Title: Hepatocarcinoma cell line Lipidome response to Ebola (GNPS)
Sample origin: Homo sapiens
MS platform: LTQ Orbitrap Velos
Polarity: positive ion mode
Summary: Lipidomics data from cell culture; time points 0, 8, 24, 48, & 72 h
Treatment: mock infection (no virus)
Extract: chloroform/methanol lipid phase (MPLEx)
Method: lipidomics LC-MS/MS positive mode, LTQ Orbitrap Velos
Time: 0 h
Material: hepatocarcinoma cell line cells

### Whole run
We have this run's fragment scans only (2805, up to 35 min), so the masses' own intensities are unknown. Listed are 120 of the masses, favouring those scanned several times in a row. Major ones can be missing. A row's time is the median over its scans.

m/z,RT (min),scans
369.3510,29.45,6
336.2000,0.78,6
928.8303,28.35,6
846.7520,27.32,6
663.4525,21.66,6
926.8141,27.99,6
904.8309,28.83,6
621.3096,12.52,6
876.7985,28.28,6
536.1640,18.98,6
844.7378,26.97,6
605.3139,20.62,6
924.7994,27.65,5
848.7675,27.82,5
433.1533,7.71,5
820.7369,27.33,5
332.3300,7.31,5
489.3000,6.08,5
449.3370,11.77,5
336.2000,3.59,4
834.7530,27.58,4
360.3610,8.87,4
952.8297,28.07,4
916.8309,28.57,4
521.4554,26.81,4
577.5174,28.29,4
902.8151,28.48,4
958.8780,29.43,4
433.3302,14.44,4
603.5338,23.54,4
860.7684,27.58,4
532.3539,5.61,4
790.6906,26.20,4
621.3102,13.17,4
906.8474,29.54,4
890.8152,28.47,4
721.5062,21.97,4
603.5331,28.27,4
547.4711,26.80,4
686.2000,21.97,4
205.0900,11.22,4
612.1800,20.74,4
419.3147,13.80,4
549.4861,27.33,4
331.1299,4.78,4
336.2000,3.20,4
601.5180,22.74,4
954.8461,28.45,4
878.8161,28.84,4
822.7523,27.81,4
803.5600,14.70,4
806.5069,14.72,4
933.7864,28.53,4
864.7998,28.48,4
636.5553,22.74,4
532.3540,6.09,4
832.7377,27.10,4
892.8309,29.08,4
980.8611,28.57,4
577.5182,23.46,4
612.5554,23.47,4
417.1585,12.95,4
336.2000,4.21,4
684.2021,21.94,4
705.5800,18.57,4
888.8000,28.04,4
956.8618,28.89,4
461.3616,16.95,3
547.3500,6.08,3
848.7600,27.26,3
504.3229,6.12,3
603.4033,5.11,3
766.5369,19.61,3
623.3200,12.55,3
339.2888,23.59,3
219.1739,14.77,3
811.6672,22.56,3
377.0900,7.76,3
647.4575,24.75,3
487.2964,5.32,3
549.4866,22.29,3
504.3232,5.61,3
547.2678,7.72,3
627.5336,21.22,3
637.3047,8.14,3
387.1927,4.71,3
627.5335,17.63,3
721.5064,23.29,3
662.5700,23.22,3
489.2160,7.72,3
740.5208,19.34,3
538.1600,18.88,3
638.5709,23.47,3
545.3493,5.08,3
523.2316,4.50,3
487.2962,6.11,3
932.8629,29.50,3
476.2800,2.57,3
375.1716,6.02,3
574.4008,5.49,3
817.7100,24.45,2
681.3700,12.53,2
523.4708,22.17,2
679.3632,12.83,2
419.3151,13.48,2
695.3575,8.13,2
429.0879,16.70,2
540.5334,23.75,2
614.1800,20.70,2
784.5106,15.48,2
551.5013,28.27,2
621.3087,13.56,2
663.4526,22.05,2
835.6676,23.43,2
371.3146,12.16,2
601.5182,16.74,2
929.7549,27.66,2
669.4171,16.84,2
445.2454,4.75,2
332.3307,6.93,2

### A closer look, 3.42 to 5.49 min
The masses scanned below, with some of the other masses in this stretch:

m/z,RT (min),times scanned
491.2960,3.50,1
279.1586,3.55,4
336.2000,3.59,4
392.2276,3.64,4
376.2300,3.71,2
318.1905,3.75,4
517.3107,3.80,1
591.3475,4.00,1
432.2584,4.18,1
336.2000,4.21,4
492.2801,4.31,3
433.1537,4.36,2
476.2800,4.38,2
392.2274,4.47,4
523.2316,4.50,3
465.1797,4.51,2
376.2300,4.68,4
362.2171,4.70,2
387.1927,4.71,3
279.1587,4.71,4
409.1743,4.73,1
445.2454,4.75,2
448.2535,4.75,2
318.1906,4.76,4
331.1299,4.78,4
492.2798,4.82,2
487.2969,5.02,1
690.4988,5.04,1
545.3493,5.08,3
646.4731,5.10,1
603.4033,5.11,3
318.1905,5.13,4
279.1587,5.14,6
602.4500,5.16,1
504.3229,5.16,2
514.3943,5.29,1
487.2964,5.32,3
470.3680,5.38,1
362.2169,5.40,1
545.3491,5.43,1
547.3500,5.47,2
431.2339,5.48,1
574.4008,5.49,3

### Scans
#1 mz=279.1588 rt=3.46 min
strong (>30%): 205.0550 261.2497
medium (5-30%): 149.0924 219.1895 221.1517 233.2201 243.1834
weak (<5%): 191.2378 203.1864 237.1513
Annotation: The ion is C16H23O4+. This scan alone may not settle the call. Some main peaks are unassigned, so the spectrum may be mixed.

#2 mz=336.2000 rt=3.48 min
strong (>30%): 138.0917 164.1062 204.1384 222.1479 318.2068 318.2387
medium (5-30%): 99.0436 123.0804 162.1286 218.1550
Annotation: Small ions: 138.0917 C8H12NO+, 123.0804 C8H11O+.

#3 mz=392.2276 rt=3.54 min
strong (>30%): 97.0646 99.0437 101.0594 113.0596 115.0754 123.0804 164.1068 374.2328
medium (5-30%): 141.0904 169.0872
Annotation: Best ion formula, uncertain: C18H34NO8+.
Peaks: m/z 164.1068 C10H14NO+; m/z 141.0904 C8H13O2+; m/z 123.0804 C8H11O+; m/z 115.0754 C6H11O2+; m/z 113.0596 C6H9O2+; m/z 101.0594 C5H9O2+; m/z 99.0437 C5H7O2+; m/z 97.0646 C6H9O+

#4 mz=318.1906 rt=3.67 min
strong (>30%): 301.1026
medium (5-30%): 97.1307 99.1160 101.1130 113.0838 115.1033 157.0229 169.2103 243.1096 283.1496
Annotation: The ion is C15H28NO6+. This scan alone may not settle the call. Some main peaks are unassigned, so the spectrum may be mixed.

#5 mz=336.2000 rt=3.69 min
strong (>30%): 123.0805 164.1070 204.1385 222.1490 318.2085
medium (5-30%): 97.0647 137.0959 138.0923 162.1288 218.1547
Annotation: Small ions: 164.1070 C10H14NO+, 137.0959 C9H13O+, 123.0805 C8H11O+, 97.0647 C6H9O+.

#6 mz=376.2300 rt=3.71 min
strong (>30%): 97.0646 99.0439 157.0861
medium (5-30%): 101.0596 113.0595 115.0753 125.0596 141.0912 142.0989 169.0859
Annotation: Candidate ion formulas, none certain: C16H35NNaO7+, score 0.82. If right, neutral C16H35NO7, [M+Na]+. Under C16H35NNaO7+: fragment formulas: 169.0859 C9H13O3+, 157.0861 C8H13O3+, 141.0912 C8H13O2+, 125.0596 C7H9O2+, 115.0753 C6H11O2+, 113.0595 C6H9O2+, 101.0596 C5H9O2+, 99.0439 C5H7O2+, 97.0646 C6H9O+.

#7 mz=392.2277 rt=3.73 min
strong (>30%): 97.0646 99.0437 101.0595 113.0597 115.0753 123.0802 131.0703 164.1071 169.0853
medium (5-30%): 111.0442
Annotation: Best ion formula, uncertain: C18H34NO8+.
Peaks: m/z 169.0853 C9H13O3+; m/z 164.1071 C10H14NO+; m/z 131.0703 C6H11O3+; m/z 123.0802 C8H11O+; m/z 115.0753 C6H11O2+; m/z 113.0597 C6H9O2+; m/z 111.0442 C6H7O2+; m/z 101.0595 C5H9O2+; m/z 99.0437 C5H7O2+; m/z 97.0646 C6H9O+

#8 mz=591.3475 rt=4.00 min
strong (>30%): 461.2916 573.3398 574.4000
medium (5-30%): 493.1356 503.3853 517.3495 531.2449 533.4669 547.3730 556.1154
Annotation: Mass differences fit H2O to 573.3398, C2H2O3 to 517.3495.

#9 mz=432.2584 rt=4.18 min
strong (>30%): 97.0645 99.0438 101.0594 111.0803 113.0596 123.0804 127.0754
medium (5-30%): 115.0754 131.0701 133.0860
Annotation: Candidate ion formulas, none certain: C21H38NO8+, score 0.87. If right, neutral C21H34O8, [M+NH4]+. Under C21H38NO8+: assigned ions: 133.0860 C6H13O3+, 131.0701 C6H11O3+, 127.0754 C7H11O2+, 123.0804 C8H11O+, 115.0754 C6H11O2+, 113.0596 C6H9O2+, 111.0803 C7H11O+, 101.0594 C5H9O2+, 99.0438 C5H7O2+, 97.0645 C6H9O+.

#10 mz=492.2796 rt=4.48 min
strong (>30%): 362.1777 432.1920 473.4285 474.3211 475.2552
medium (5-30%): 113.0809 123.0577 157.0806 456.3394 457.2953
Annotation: The ion is C23H42NO10+. This scan alone may not settle the call. Some main peaks are unassigned, so the spectrum may be mixed.

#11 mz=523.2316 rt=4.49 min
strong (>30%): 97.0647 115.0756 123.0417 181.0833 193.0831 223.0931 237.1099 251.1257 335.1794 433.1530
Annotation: Small ions: 115.0756 C6H11O2+, 97.0647 C6H9O+.

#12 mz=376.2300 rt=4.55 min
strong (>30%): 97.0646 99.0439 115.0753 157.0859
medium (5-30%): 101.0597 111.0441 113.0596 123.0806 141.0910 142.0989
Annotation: Candidate ion formulas, none certain: C16H35NNaO7+, score 0.75. If right, neutral C16H35NO7, [M+Na]+. Under C16H35NNaO7+: fragment formulas: 157.0859 C8H13O3+, 141.0910 C8H13O2+, 123.0806 C8H11O+, 115.0753 C6H11O2+, 113.0596 C6H9O2+, 111.0441 C6H7O2+, 101.0597 C5H9O2+, 99.0439 C5H7O2+, 97.0646 C6H9O+.

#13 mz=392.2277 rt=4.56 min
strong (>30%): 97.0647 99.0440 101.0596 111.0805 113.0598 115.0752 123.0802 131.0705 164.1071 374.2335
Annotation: Small ions: 164.1071 C10H14NO+, 131.0705 C6H11O3+, 123.0802 C8H11O+, 115.0752 C6H11O2+, 113.0598 C6H9O2+, 111.0805 C7H11O+, 101.0596 C5H9O2+, 99.0440 C5H7O2+, 97.0647 C6H9O+. Candidate ion formulas, none certain: C18H34NO8+, score 0.49.

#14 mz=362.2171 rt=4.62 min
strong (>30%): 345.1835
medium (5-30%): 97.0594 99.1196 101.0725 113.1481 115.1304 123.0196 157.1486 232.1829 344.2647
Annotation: Best ion formula, uncertain: C17H32NO7+. This scan alone may not settle the call. Some main peaks are unassigned, so the spectrum may be mixed.

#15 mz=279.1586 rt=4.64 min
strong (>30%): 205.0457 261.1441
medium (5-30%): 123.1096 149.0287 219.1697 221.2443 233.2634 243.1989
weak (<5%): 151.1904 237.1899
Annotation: The ion is C16H23O4+. This scan alone may not settle the call. Some main peaks are unassigned, so the spectrum may be mixed.

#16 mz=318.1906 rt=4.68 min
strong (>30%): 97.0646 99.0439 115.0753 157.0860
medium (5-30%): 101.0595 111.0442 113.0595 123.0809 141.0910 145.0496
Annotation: Ion C15H28NO6+, likely [M+NH4]+ of C15H24O6; structure open.
Candidates for C15H24O6 [M+NH4]+, with the chance of each: CC=COC1C(C2COC(C)(C)O2)OC2OC(C)(C)OC21 11%; not listed 89%
Peaks: m/z 157.0860 C8H13O3+; m/z 145.0496 C6H9O4+; m/z 141.0910 C8H13O2+; m/z 123.0809 C8H11O+; m/z 115.0753 C6H11O2+; m/z 113.0595 C6H9O2+; m/z 111.0442 C6H7O2+; m/z 101.0595 C5H9O2+; m/z 99.0439 C5H7O2+; m/z 97.0646 C6H9O+

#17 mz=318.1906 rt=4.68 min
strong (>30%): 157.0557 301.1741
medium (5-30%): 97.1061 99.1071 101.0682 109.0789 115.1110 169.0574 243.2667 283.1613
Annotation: The ion is C15H28NO6+. This scan alone may not settle the call. Some main peaks are unassigned, so the spectrum may be mixed.

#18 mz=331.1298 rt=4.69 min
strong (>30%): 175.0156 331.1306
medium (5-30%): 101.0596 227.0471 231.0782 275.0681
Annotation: Best ion formula, uncertain: C15H24O6P+.
Candidates for C15H23O6P [M+H]+, with the chance of each: CCCCOP(=O)(OCC1(CO)COC1)Oc1ccccc1 (in silico) 15%; not listed 85%
Peaks: m/z 331.1306 precursor; m/z 275.0681 C11H16O6P+ loss of C4H8; m/z 231.0782 C10H16O4P+; m/z 227.0471 C10H12O4P+; m/z 175.0156 C6H8O4P+; m/z 101.0596 C5H9O2+

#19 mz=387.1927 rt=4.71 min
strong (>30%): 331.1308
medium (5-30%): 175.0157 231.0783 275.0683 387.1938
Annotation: Mass differences fit C4H8 to 331.1308. Candidate ion formulas, none certain: C19H32O6P+, score 0.21.

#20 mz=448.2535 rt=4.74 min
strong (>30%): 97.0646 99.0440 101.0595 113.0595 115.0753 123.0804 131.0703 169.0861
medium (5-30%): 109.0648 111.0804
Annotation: Best ion formula, uncertain: C21H38NO9+.
Peaks: m/z 169.0861 C9H13O3+; m/z 131.0703 C6H11O3+; m/z 123.0804 C8H11O+; m/z 115.0753 C6H11O2+; m/z 113.0595 C6H9O2+; m/z 111.0804 C7H11O+; m/z 109.0648 C7H9O+; m/z 101.0595 C5H9O2+; m/z 99.0440 C5H7O2+; m/z 97.0646 C6H9O+

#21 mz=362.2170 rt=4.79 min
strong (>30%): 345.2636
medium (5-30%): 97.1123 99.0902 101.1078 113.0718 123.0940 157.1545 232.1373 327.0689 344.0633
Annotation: Best ion formula, uncertain: C17H32NO7+. This scan alone may not settle the call. Some main peaks are unassigned, so the spectrum may be mixed.

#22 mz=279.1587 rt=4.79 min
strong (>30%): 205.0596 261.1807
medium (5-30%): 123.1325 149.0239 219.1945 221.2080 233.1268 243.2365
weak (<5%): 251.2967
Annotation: Best ion formula, uncertain: C16H23O4+. Some main peaks are unassigned, so the spectrum may be mixed.

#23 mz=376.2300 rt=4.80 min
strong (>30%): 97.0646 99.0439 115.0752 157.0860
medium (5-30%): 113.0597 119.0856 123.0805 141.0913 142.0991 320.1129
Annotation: Ion C18H34NO7+, likely [M+NH4]+ of C18H30O7; structure open.
Peaks: m/z 157.0860 C8H13O3+; m/z 141.0913 C8H13O2+; m/z 123.0805 C8H11O+; m/z 119.0856 C9H11+; m/z 115.0752 C6H11O2+; m/z 113.0597 C6H9O2+; m/z 99.0439 C5H7O2+; m/z 97.0646 C6H9O+

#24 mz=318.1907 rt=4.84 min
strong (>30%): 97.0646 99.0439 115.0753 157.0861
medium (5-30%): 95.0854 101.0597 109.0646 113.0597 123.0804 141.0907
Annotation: Ion C15H28NO6+, likely [M+NH4]+ of C15H24O6; structure open.
Candidates for C15H24O6 [M+NH4]+, with the chance of each: CC=COC1C(C2COC(C)(C)O2)OC2OC(C)(C)OC21 11%; not listed 89%
Peaks: m/z 157.0861 C8H13O3+; m/z 141.0907 C8H13O2+; m/z 123.0804 C8H11O+; m/z 115.0753 C6H11O2+; m/z 113.0597 C6H9O2+; m/z 109.0646 C7H9O+; m/z 101.0597 C5H9O2+; m/z 99.0439 C5H7O2+; m/z 97.0646 C6H9O+; m/z 95.0854 C7H11+

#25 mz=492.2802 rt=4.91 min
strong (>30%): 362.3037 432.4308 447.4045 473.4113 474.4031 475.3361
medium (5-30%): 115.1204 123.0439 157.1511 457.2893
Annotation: Best ion formula, uncertain: C23H42NO10+. This scan alone may not settle the call. Some main peaks are unassigned, so the spectrum may be mixed.

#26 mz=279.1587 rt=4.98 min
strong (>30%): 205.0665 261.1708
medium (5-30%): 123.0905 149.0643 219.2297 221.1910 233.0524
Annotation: Best ion formula, uncertain: C16H23O4+. This scan alone may not settle the call. Some main peaks are unassigned, so the spectrum may be mixed.

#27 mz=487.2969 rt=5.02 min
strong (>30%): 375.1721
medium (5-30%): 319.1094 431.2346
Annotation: [M+H]+ of C29H43O4P; best candidate, uncertain: CC(C)(C)c1cc2c(c(C(C)(C)C)c1)OP(=O)(O)Oc1c(cc(C(C)(C)C)cc1C(C)(C)C)C2. Class: Organic phosphoric acids and derivatives.
Candidates for C29H43O4P [M+H]+, with the chance of each: CC(C)(C)c1cc2c(c(C(C)(C)C)c1)OP(=O)(O)Oc1c(cc(C(C)(C)C)cc1C(C)(C)C)C2 54%; CC(C)(C)c1ccc2c(C(C)(C)C)c1Cc1c(C(C)(C)C)ccc(c1C(C)(C)C)OP(=O)(O)O2 4%; COP1(=O)Oc2c(cc(C(C)(C)C)cc2C(C)(C)C)-c2cc(C(C)(C)C)cc(C(C)(C)C)c2O1 4%; CC(C)(C)c1cc2c(c(C(C)(C)C)c1)Cc1c(cc(C(C)(C)C)cc1C(C)(C)C)OP(=O)(O)O2 4%; not listed 34%
Peaks: m/z 431.2346 C25H36O4P+ loss of C4H8; m/z 375.1721 C21H28O4P+; m/z 319.1094 C17H20O4P+

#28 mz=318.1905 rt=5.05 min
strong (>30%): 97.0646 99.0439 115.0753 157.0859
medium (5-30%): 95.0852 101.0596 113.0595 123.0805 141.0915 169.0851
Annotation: Ion C15H28NO6+, likely [M+NH4]+ of C15H24O6; structure open.
Candidates for C15H24O6 [M+NH4]+, with the chance of each: CC=COC1C(C2COC(C)(C)O2)OC2OC(C)(C)OC21 11%; not listed 89%
Peaks: m/z 169.0851 C9H13O3+; m/z 157.0859 C8H13O3+; m/z 141.0915 C8H13O2+; m/z 123.0805 C8H11O+; m/z 115.0753 C6H11O2+; m/z 113.0595 C6H9O2+; m/z 101.0596 C5H9O2+; m/z 99.0439 C5H7O2+; m/z 97.0646 C6H9O+; m/z 95.0852 C7H11+

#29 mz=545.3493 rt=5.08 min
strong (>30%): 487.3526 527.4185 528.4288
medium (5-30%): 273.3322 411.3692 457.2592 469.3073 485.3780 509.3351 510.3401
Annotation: Best ion formula, uncertain: C29H53O7S+. Some main peaks are unassigned, so the spectrum may be mixed.

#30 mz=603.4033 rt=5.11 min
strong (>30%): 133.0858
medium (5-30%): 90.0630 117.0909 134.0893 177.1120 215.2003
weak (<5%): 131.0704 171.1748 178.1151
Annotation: Small ions: 133.0858 C6H13O3+, 117.0909 C6H13O2+. Commonly read as 133.0858 (polyethylene glycol unit), though other structures fit.

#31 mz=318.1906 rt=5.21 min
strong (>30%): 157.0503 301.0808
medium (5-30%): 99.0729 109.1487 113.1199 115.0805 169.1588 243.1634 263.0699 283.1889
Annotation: The ion is C15H28NO6+. This scan alone may not settle the call. Some main peaks are unassigned, so the spectrum may be mixed.

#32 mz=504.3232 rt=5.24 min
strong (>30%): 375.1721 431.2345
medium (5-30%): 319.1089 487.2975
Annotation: Best ion formula, uncertain: C29H47NO4P+.
Candidates for C29H43O4P [M+NH4]+, with the chance of each: CC(C)(C)c1cc2c(c(C(C)(C)C)c1)OP(=O)(O)Oc1c(cc(C(C)(C)C)cc1C(C)(C)C)C2 47%; not listed 53%
Peaks: m/z 487.2975 C29H44O4P+ loss of NH3; m/z 431.2345 C25H36O4P+ loss of C4H11N; m/z 375.1721 C21H28O4P+; m/z 319.1089 C17H20O4P+

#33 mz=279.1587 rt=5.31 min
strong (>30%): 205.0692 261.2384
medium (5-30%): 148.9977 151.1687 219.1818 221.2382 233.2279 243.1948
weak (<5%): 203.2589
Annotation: The ion is C16H23O4+. This scan alone may not settle the call. Some main peaks are unassigned, so the spectrum may be mixed.

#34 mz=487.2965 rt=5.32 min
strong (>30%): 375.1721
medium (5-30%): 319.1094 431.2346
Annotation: [M+H]+ of C29H43O4P; best candidate, uncertain: CC(C)(C)c1cc2c(c(C(C)(C)C)c1)OP(=O)(O)Oc1c(cc(C(C)(C)C)cc1C(C)(C)C)C2. Class: Organic phosphoric acids and derivatives.
Candidates for C29H43O4P [M+H]+, with the chance of each: CC(C)(C)c1cc2c(c(C(C)(C)C)c1)OP(=O)(O)Oc1c(cc(C(C)(C)C)cc1C(C)(C)C)C2 54%; CC(C)(C)c1ccc2c(C(C)(C)C)c1Cc1c(C(C)(C)C)ccc(c1C(C)(C)C)OP(=O)(O)O2 4%; COP1(=O)Oc2c(cc(C(C)(C)C)cc2C(C)(C)C)-c2cc(C(C)(C)C)cc(C(C)(C)C)c2O1 4%; CC(C)(C)c1cc2c(c(C(C)(C)C)c1)Cc1c(cc(C(C)(C)C)cc1C(C)(C)C)OP(=O)(O)O2 4%; not listed 34%
Peaks: m/z 431.2346 C25H36O4P+ loss of C4H8; m/z 375.1721 C21H28O4P+; m/z 319.1094 C17H20O4P+

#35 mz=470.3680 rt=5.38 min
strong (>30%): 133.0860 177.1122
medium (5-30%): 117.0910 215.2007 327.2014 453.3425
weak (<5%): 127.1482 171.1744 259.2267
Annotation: [M+NH4]+ of C23H48O8; best candidate, uncertain: CCCCCCCCCOCCOCCOCCOCCOCCOCCOCCO. Class: Organooxygen compounds.
Candidates for C23H48O8 [M+NH4]+, with the chance of each: CCCCCCCCCOCCOCCOCCOCCOCCOCCOCCO 54%; not listed 46%
Peaks: m/z 453.3425 C23H49O8+ loss of NH3; m/z 327.2014 C14H31O8+; m/z 215.2007 C13H27O2+; m/z 177.1122 C8H17O4+; m/z 171.1744 C11H23O+; m/z 133.0860 C6H13O3+; m/z 127.1482 C9H19+; m/z 117.0910 C6H13O2+

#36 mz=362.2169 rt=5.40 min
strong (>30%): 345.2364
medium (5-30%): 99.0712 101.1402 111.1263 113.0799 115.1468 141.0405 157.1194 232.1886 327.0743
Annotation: The ion is C17H32NO7+. This scan alone may not settle the call. Some main peaks are unassigned, so the spectrum may be mixed.

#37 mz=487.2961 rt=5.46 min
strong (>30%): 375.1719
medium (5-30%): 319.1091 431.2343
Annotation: [M+H]+ of C29H43O4P; best candidate, uncertain: CC(C)(C)c1cc2c(c(C(C)(C)C)c1)OP(=O)(O)Oc1c(cc(C(C)(C)C)cc1C(C)(C)C)C2. Class: Organic phosphoric acids and derivatives.
Candidates for C29H43O4P [M+H]+, with the chance of each: CC(C)(C)c1cc2c(c(C(C)(C)C)c1)OP(=O)(O)Oc1c(cc(C(C)(C)C)cc1C(C)(C)C)C2 54%; CC(C)(C)c1ccc2c(C(C)(C)C)c1Cc1c(C(C)(C)C)ccc(c1C(C)(C)C)OP(=O)(O)O2 4%; COP1(=O)Oc2c(cc(C(C)(C)C)cc2C(C)(C)C)-c2cc(C(C)(C)C)cc(C(C)(C)C)c2O1 4%; CC(C)(C)c1cc2c(c(C(C)(C)C)c1)Cc1c(cc(C(C)(C)C)cc1C(C)(C)C)OP(=O)(O)O2 4%; not listed 34%
Peaks: m/z 431.2343 C25H36O4P+ loss of C4H8; m/z 375.1719 C21H28O4P+; m/z 319.1091 C17H20O4P+

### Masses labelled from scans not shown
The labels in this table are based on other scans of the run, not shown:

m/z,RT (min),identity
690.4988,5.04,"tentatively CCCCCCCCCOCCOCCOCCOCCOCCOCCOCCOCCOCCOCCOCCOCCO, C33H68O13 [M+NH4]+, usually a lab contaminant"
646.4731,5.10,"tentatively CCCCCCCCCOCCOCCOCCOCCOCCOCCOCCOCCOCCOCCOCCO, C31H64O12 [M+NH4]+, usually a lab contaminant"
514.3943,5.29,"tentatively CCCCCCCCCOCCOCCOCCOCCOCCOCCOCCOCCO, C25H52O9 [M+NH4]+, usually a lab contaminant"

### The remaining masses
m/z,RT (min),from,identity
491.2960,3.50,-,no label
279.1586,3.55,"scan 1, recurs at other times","probably C16H23O4+ (the spectrum may be mixed) (perhaps background, or a peak's tail)"
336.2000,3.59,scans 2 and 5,no label
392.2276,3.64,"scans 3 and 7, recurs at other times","tentatively C18H34NO8+ (perhaps background, or a peak's tail)"
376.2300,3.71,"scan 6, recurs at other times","no label (perhaps background, or a peak's tail)"
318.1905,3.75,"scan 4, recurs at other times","probably C15H28NO6+ (the spectrum may be mixed) (perhaps background, or a peak's tail)"
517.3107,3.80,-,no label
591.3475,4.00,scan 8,no label
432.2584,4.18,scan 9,no label
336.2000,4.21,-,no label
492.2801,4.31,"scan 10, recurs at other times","probably C23H42NO10+ (the spectrum may be mixed) (perhaps background, or a peak's tail)"
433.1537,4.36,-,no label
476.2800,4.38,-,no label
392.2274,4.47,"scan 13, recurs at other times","no label (perhaps background, or a peak's tail)"
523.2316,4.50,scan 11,no label
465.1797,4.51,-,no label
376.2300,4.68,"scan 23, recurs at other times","probably C18H30O7 [M+NH4]+ (perhaps background, or a peak's tail)"
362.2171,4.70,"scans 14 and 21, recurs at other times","tentatively C17H32NO7+ (the spectrum may be mixed) (perhaps background, or a peak's tail)"
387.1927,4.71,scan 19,no label
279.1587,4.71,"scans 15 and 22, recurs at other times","probably C16H23O4+ (the spectrum may be mixed) (perhaps background, or a peak's tail)"
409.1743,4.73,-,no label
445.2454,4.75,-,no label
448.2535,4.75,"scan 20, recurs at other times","tentatively C21H38NO9+ (perhaps background, or a peak's tail)"
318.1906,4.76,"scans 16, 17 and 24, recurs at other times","probably C15H24O6 [M+NH4]+ (perhaps background, or a peak's tail)"
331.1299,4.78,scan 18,tentatively C15H24O6P+
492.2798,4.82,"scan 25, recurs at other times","tentatively C23H42NO10+ (the spectrum may be mixed) (perhaps background, or a peak's tail)"
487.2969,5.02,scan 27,"tentatively CC(C)(C)c1cc2c(c(C(C)(C)C)c1)OP(=O)(O)Oc1c(cc(C(C)(C)C)cc1C(C)(C)C)C2, C29H43O4P [M+H]+, usually a lab contaminant"
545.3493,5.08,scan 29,tentatively C29H53O7S+ (the spectrum may be mixed)
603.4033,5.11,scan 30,no label
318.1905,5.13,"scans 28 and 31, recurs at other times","probably C15H24O6 [M+NH4]+ (perhaps background, or a peak's tail)"
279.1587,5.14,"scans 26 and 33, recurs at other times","tentatively C16H23O4+ (the spectrum may be mixed) (perhaps background, or a peak's tail)"
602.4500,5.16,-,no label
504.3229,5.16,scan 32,tentatively C29H47NO4P+
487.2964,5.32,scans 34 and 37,"tentatively CC(C)(C)c1cc2c(c(C(C)(C)C)c1)OP(=O)(O)Oc1c(cc(C(C)(C)C)cc1C(C)(C)C)C2, C29H43O4P [M+H]+, usually a lab contaminant"
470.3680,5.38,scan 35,"tentatively CCCCCCCCCOCCOCCOCCOCCOCCOCCOCCO, C23H48O8 [M+NH4]+, usually a lab contaminant"
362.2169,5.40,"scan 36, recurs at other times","probably C17H32NO7+ (the spectrum may be mixed) (perhaps background, or a peak's tail)"
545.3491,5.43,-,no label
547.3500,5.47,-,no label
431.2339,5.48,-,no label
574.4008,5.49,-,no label